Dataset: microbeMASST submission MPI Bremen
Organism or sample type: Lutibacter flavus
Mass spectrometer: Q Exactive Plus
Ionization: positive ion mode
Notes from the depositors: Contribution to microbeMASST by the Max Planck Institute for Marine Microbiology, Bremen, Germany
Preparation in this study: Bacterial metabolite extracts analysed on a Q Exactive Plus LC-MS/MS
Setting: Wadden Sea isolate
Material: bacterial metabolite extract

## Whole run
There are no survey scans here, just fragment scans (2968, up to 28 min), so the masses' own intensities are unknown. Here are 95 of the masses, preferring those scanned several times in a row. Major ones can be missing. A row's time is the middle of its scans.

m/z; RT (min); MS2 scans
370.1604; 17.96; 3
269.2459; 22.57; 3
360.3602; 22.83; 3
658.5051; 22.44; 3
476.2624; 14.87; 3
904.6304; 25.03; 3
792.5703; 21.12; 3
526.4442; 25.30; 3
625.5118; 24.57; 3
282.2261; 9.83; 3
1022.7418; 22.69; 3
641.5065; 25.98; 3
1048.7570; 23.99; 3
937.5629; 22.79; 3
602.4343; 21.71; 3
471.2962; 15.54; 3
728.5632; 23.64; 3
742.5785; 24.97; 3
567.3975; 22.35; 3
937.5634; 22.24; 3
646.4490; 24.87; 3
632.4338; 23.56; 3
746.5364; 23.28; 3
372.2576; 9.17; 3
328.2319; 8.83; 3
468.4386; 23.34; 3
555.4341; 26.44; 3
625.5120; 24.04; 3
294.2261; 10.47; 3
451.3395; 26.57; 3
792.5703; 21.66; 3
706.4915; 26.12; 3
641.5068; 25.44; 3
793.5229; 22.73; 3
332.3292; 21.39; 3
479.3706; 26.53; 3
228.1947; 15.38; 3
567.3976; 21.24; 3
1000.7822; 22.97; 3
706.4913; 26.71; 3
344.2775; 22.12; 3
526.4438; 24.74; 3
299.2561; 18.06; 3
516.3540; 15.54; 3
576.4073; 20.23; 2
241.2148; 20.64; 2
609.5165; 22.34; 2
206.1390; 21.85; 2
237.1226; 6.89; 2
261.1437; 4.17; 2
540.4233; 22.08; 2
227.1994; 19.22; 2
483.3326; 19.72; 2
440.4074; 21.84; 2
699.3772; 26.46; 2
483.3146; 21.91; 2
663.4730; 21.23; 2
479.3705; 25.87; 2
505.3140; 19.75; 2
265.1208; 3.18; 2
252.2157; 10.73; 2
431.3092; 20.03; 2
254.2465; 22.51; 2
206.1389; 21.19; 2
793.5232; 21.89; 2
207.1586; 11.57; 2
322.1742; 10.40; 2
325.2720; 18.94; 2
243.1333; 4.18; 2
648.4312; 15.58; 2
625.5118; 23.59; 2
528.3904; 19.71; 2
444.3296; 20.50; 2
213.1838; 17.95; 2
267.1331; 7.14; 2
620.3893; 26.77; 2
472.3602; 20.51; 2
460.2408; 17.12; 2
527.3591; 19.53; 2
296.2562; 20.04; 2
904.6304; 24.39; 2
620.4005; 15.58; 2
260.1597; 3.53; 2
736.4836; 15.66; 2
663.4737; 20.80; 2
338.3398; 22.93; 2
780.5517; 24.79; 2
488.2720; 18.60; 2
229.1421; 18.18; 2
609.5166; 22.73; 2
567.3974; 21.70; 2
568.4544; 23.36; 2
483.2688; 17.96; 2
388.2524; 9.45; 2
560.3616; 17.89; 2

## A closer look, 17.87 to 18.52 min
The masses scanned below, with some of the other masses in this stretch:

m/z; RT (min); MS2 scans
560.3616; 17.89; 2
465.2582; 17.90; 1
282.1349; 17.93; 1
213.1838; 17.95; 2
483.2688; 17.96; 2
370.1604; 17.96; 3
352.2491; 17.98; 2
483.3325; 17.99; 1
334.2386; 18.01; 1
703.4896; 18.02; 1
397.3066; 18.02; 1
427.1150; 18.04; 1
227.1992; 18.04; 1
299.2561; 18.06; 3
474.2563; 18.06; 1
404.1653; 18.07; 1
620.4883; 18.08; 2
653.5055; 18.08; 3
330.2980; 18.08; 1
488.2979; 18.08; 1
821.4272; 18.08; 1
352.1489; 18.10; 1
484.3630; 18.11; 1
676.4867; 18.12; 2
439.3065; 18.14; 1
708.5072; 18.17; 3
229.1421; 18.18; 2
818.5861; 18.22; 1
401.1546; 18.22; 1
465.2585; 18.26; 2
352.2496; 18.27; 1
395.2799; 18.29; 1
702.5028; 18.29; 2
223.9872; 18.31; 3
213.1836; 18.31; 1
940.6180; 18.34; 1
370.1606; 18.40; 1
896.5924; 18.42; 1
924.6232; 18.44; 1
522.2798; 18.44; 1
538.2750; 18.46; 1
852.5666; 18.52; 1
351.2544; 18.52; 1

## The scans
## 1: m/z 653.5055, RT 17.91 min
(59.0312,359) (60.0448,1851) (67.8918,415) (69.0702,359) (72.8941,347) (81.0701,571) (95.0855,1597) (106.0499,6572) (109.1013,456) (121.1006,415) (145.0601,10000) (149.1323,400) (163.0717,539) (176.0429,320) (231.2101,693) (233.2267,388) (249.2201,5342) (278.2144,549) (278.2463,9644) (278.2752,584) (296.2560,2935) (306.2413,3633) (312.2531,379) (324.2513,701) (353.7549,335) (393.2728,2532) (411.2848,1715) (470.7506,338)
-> C37H69N2O7+; most likely C37H68N2O7 as [M+H]+. No structure assigned. Class: Carboxylic acids and derivatives.
Assigned peaks: 60.0448: C2H6NO+ | 81.0701: C6H9+ | 95.0855: C7H11+ | 106.0499: C3H8NO3+ | 109.1013: C8H13+ | 121.1006: C9H13+ | 145.0601: C5H9N2O3+ | 149.1323: C11H17+ | 163.0717: C5H11N2O4+ | 231.2101: C17H27+ | 249.2201: C17H29O+ | 278.2463: C18H32NO+ | 306.2413: C19H32NO2+ | 393.2728: C22H37N2O4+ | 411.2848: C22H39N2O5+

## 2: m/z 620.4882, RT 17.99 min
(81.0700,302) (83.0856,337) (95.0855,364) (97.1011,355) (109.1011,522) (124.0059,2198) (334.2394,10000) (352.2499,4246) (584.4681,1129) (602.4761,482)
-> [M+H]+ of C34H69NO6S; a weak lead is Sulfobacin A, CC(C)CCCCCCCCCCCC(O)CC(=O)NC(CS(=O)(=O)O)C(O)CCCCCCCCCCCC(C)C or something close to it. Class: Fatty Acyls.
Assigned peaks: 109.1011: C8H13+ | 124.0059: C2H6NO3S+ | 334.2394: C17H36NO3S+ | 352.2499: C17H38NO4S+ | 584.4681: C34H66NO4S+ (2 H2O lost)

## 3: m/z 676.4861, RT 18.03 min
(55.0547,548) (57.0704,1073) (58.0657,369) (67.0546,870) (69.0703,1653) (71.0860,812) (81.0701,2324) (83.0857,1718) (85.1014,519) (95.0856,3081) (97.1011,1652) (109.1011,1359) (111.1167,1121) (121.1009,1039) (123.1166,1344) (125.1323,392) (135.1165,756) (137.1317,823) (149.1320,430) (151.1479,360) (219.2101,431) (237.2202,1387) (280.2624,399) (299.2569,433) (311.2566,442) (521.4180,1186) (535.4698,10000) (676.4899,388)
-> PE 31:1, C36H70NO8P, [M+H]+; phosphatidylethanolamine by its class-specific fragments.
Assigned peaks: 55.0547: C4H7+ | 57.0704: C4H9+ | 67.0546: C5H7+ | 69.0703: C5H9+ | 71.0860: C5H11+ | 81.0701: C6H9+ | 83.0857: C6H11+ | 85.1014: C6H13+ | 95.0856: C7H11+ | 97.1011: C7H13+ | 109.1011: C8H13+ | 111.1167: C8H15+ | 121.1009: C9H13+ | 123.1166: C9H15+ | 135.1165: C10H15+ | 137.1317: C10H17+ | 149.1320: C11H17+ | 219.2101: C16H27+ | 237.2202: C16H29O+ | 299.2569: C18H35O3+ | 311.2566: C19H35O3+ | 521.4180: C32H57O5+ | 535.4698: C34H63O4+ | 676.4899: C36H71NO8P+ precursor

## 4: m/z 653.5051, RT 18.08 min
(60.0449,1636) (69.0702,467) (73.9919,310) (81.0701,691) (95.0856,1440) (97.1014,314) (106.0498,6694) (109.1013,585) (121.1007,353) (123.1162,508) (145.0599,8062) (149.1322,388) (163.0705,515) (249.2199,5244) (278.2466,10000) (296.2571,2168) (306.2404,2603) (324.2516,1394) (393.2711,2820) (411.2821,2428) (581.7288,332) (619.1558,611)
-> C37H69N2O7+; most likely C37H68N2O7 as [M+H]+. No structure assigned. Class: Carboxylic acids and derivatives.
Assigned peaks: 60.0449: C2H6NO+ | 69.0702: C5H9+ | 81.0701: C6H9+ | 95.0856: C7H11+ | 106.0498: C3H8NO3+ | 109.1013: C8H13+ | 123.1162: C9H15+ | 145.0599: C5H9N2O3+ | 163.0705: C5H11N2O4+ | 249.2199: C17H29O+ | 278.2466: C18H32NO+ | 296.2571: C18H34NO2+ | 324.2516: C19H34NO3+

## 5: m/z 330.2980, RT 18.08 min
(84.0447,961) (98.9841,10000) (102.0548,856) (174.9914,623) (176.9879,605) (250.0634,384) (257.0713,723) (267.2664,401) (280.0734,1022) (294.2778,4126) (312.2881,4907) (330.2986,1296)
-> Ion formula C19H40NO3+; adduct and structure open. Some main peaks are unassigned, so the spectrum may be mixed.

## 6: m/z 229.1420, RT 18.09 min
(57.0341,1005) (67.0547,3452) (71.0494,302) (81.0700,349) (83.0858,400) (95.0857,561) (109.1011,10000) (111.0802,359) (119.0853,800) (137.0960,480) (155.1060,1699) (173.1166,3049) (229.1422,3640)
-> Ion formula C12H21O4+; adduct and structure open.
Assigned peaks: 57.0341: C3H5O+ | 67.0547: C5H7+ | 95.0857: C7H11+ | 109.1011: C8H13+ | 119.0853: C9H11+ | 137.0960: C9H13O+ (C3H8O3 lost) | 155.1060: C9H15O2+ (C3H6O2 lost) | 173.1166: C9H17O3+ (C3H4O lost) | 229.1422: C12H21O4+ precursor

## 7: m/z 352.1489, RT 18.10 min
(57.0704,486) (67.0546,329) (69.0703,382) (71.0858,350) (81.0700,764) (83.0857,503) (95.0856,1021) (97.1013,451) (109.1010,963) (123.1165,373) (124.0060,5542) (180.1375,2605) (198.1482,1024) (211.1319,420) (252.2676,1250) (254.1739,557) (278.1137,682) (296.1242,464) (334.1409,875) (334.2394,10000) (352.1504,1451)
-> Fragments with one fitting formula: 109.1010 C8H13+, 95.0856 C7H11+, 83.0857 C6H11+, 81.0700 C6H9+.

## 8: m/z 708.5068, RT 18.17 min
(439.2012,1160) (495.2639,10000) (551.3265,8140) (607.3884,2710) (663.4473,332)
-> Ranked ion formulas (unconfirmed): C46H66N3O3+, score 0.17.

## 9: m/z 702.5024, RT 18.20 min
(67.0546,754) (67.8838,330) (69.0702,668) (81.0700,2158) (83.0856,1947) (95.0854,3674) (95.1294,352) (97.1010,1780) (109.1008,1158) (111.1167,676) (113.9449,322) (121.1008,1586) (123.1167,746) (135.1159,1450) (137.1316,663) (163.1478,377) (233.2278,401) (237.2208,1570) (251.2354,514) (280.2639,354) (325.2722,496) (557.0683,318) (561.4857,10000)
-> Level 3: PE 33:2 | C38H72NO8P | [M+H]+.
Assigned peaks: 67.0546: C5H7+ | 69.0702: C5H9+ | 81.0700: C6H9+ | 83.0856: C6H11+ | 95.0854: C7H11+ | 97.1010: C7H13+ | 109.1008: C8H13+ | 111.1167: C8H15+ | 121.1008: C9H13+ | 123.1167: C9H15+ | 135.1159: C10H15+ | 137.1316: C10H17+ | 237.2208: C16H29O+ | 325.2722: C20H37O3+ | 561.4857: C36H65O4+

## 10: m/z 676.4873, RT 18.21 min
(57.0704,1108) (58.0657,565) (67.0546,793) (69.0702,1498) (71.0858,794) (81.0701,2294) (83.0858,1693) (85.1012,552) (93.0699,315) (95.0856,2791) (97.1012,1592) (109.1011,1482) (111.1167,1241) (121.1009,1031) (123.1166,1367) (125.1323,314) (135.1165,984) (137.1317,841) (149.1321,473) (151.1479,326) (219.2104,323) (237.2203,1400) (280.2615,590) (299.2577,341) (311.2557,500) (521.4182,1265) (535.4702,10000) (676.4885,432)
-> Lipid: PE 31:1 (C36H70NO8P, [M+H]+).
Assigned peaks: 57.0704: C4H9+ | 58.0657: C3H8N+ | 67.0546: C5H7+ | 69.0702: C5H9+ | 71.0858: C5H11+ | 81.0701: C6H9+ | 83.0858: C6H11+ | 85.1012: C6H13+ | 95.0856: C7H11+ | 97.1012: C7H13+ | 109.1011: C8H13+ | 111.1167: C8H15+ | 121.1009: C9H13+ | 123.1166: C9H15+ | 135.1165: C10H15+ | 137.1317: C10H17+ | 149.1321: C11H17+ | 237.2203: C16H29O+ | 521.4182: C32H57O5+ | 535.4702: C34H63O4+ | 676.4885: C36H71NO8P+ precursor

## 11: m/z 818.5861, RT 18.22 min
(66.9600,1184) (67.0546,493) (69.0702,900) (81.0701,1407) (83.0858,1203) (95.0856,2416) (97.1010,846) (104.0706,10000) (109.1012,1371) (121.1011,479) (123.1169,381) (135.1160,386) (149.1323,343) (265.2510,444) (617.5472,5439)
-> Fragments with one fitting formula: 109.1012 C8H13+, 104.0706 C4H10NO2+, 97.1010 C7H13+, 95.0856 C7H11+, 83.0858 C6H11+, 81.0701 C6H9+, 69.0702 C5H9+.

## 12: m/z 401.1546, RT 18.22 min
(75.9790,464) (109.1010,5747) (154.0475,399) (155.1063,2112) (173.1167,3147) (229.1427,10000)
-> C15H30O10P+; most likely C15H29O10P as [M+H]+. No structure assigned.
Ranked candidates for C15H29O10P [M+H]+: CCCCCC(=O)OC(COC(=O)CC)COP(=O)(O)OCC(O)CO: 42% | CCCCCC(=O)OCC(COP(=O)(O)OCC(O)CO)OC(=O)CC: 12% | CCCCCCC(=O)OCC(COP(=O)(O)OCC(O)CO)OC(C)=O: 5% | something else: 41%
Assigned peaks: 109.1010: C8H13+ | 155.1063: C9H15O2+ | 173.1167: C9H17O3+ | 229.1427: C12H21O4+

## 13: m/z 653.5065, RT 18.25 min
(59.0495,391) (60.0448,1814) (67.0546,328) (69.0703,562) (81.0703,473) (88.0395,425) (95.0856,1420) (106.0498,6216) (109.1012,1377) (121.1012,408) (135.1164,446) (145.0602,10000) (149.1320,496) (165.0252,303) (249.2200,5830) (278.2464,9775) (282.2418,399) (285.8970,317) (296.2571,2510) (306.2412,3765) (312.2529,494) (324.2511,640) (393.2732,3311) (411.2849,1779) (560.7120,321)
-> C37H69N2O7+; most likely C37H68N2O7 as [M+H]+. No structure assigned. Class: Carboxylic acids and derivatives.
Assigned peaks: 60.0448: C2H6NO+ | 69.0703: C5H9+ | 81.0703: C6H9+ | 88.0395: C3H6NO2+ | 95.0856: C7H11+ | 106.0498: C3H8NO3+ | 109.1012: C8H13+ | 121.1012: C9H13+ | 135.1164: C10H15+ | 145.0602: C5H9N2O3+ | 149.1320: C11H17+ | 249.2200: C17H29O+ | 278.2464: C18H32NO+ | 296.2571: C18H34NO2+ | 306.2412: C19H32NO2+ | 312.2529: C18H34NO3+ | 393.2732: C22H37N2O4+ | 411.2849: C22H39N2O5+

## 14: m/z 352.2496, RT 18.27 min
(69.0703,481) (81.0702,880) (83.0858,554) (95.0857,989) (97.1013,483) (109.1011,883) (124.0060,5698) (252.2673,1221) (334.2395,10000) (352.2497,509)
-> C17H38NO4S+; most likely C17H37NO4S as [M+H]+. No structure assigned. Class: Organic sulfonic acids and derivatives.
Assigned peaks: 69.0703: C5H9+ | 81.0702: C6H9+ | 83.0858: C6H11+ | 95.0857: C7H11+ | 97.1013: C7H13+ | 109.1011: C8H13+ | 124.0060: C2H6NO3S+ | 252.2673: C17H34N+ | 334.2395: C17H36NO3S+ (H2O lost) | 352.2497: C17H38NO4S+ precursor

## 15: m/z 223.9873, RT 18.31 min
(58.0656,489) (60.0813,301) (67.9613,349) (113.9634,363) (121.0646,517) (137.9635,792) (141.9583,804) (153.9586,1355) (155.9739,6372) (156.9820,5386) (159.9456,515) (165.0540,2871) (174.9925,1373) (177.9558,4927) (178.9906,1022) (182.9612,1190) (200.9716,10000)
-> Likely inorganic or metal-containing ion.

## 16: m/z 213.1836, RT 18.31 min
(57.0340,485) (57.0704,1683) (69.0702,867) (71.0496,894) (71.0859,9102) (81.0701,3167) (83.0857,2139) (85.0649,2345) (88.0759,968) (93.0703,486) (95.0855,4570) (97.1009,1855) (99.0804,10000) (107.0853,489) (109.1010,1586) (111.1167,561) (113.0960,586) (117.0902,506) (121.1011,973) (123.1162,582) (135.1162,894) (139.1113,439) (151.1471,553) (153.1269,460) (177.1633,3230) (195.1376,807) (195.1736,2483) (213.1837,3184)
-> C13H25O2+; most likely C13H24O2 as [M+H]+. No structure assigned.
Ranked candidates for C13H24O2 [M+H]+: tridecane-2,8-dione, CCCCCC(=O)CCCCCC(C)=O: 49% | something else: 51%
Assigned peaks: 57.0340: C3H5O+ | 57.0704: C4H9+ | 69.0702: C5H9+ | 71.0496: C4H7O+ | 71.0859: C5H11+ | 81.0701: C6H9+ | 83.0857: C6H11+ | 85.0649: C5H9O+ | 93.0703: C7H9+ | 95.0855: C7H11+ | 97.1009: C7H13+ | 99.0804: C6H11O+ | 107.0853: C8H11+ | 109.1010: C8H13+ | 111.1167: C8H15+ | 113.0960: C7H13O+ | 117.0902: C6H13O2+ (C7H12 lost) | 123.1162: C9H15+ (C4H10O2 lost) | 135.1162: C10H15+ | 139.1113: C9H15O+ (C4H10O lost) | 151.1471: C11H19+ (C2H6O2 lost) | 153.1269: C10H17O+ (C3H8O lost) | 177.1633: C13H21+ (2 H2O lost) | 195.1736: C13H23O+ (H2O lost) | 213.1837: C13H25O2+ precursor

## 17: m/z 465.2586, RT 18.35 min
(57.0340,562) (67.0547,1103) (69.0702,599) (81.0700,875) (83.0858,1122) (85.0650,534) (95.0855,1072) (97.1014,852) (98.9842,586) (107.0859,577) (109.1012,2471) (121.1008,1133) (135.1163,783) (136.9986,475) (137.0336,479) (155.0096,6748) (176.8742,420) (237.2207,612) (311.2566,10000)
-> Tentatively the lipid LPG 16:1 (C22H43O9P, [M+H-H2O]+).
Assigned peaks: 57.0340: C3H5O+ | 67.0547: C5H7+ | 69.0702: C5H9+ | 81.0700: C6H9+ | 83.0858: C6H11+ | 85.0650: C5H9O+ | 95.0855: C7H11+ | 97.1014: C7H13+ | 98.9842: H4O4P+ | 107.0859: C8H11+ | 109.1012: C8H13+ | 121.1008: C9H13+ | 135.1163: C10H15+ | 136.9986: C3H6O4P+ | 155.0096: C3H8O5P+ | 237.2207: C16H29O+ | 311.2566: C19H35O3+

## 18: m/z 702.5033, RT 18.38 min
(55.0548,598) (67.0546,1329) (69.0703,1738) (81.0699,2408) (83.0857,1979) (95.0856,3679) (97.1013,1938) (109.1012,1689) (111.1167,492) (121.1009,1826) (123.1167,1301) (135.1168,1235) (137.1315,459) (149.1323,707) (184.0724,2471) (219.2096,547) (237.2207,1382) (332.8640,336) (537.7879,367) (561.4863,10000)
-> Ion formula C38H73NO8P+; adduct and structure open. Class: Glycerophospholipids.
Assigned peaks: 55.0548: C4H7+ | 67.0546: C5H7+ | 69.0703: C5H9+ | 81.0699: C6H9+ | 83.0857: C6H11+ | 95.0856: C7H11+ | 97.1013: C7H13+ | 109.1012: C8H13+ | 111.1167: C8H15+ | 121.1009: C9H13+ | 123.1167: C9H15+ | 135.1168: C10H15+ | 137.1315: C10H17+ | 149.1323: C11H17+ | 184.0724: C5H15NO4P+ | 219.2096: C16H27+ | 237.2207: C16H29O+ | 561.4863: C36H65O4+

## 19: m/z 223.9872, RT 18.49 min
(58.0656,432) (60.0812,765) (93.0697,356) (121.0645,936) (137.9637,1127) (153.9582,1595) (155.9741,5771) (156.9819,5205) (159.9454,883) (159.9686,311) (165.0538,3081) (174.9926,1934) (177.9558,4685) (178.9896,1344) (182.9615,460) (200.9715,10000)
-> Likely inorganic or metal-containing ion.

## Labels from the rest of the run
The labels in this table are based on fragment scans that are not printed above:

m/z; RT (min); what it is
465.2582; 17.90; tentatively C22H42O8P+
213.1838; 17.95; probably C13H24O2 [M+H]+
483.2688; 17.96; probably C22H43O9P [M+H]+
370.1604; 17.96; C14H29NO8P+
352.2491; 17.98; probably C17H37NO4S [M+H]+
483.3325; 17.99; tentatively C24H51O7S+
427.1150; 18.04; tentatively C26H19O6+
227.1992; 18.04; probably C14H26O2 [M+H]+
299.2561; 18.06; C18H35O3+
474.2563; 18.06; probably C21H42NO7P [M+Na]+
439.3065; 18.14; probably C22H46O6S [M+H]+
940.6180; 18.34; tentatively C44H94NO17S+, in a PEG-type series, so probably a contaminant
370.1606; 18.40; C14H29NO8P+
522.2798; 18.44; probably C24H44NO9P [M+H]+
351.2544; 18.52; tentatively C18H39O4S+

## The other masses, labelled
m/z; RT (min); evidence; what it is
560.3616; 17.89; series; probably an ethoxylated polymer, in a series with steps of C2H4O
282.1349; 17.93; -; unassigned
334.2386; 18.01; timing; probably [M+H-H2O]+ of the molecule that gives 352.2491 (C17H37NO4S)
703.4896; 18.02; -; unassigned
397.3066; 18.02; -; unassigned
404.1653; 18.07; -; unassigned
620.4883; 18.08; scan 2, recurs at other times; tentatively Sulfobacin A or an isomer, C34H69NO6S [M+H]+ (perhaps background, or a peak's tail)
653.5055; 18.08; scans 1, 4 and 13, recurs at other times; probably C37H68N2O7 [M+H]+ (perhaps background, or a peak's tail)
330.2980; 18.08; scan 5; probably C19H40NO3+ (the spectrum may be mixed)
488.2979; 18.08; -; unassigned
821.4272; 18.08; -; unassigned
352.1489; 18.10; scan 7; unassigned
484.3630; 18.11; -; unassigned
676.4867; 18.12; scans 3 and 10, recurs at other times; PE 31:1, C36H70NO8P [M+H]+ (perhaps background, or a peak's tail)
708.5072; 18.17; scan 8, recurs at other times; unassigned (perhaps background, or a peak's tail)
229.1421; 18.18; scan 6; C12H21O4+
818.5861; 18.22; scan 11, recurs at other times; unassigned (perhaps background, or a peak's tail)
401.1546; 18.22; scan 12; probably C15H29O10P [M+H]+
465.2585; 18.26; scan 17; tentatively LPG 16:1, C22H43O9P [M+H-H2O]+
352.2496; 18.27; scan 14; probably C17H37NO4S [M+H]+
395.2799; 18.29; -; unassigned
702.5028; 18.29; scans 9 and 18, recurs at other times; PE 33:2, C38H72NO8P [M+H]+ (perhaps background, or a peak's tail)
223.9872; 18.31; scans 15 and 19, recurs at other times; probably an inorganic or metal-containing ion (perhaps background, or a peak's tail)
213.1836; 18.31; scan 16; probably C13H24O2 [M+H]+
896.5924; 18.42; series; probably an ethoxylated polymer, in a series with steps of C2H4O
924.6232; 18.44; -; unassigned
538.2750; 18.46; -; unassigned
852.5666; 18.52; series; probably an ethoxylated polymer, in a series with steps of C2H4O

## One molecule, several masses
- At 17.98 min, 2 masses probably come from one molecule, C17H37NO4S: 352.2491 [M+H]+ and 334.2386 [M+H-H2O]+.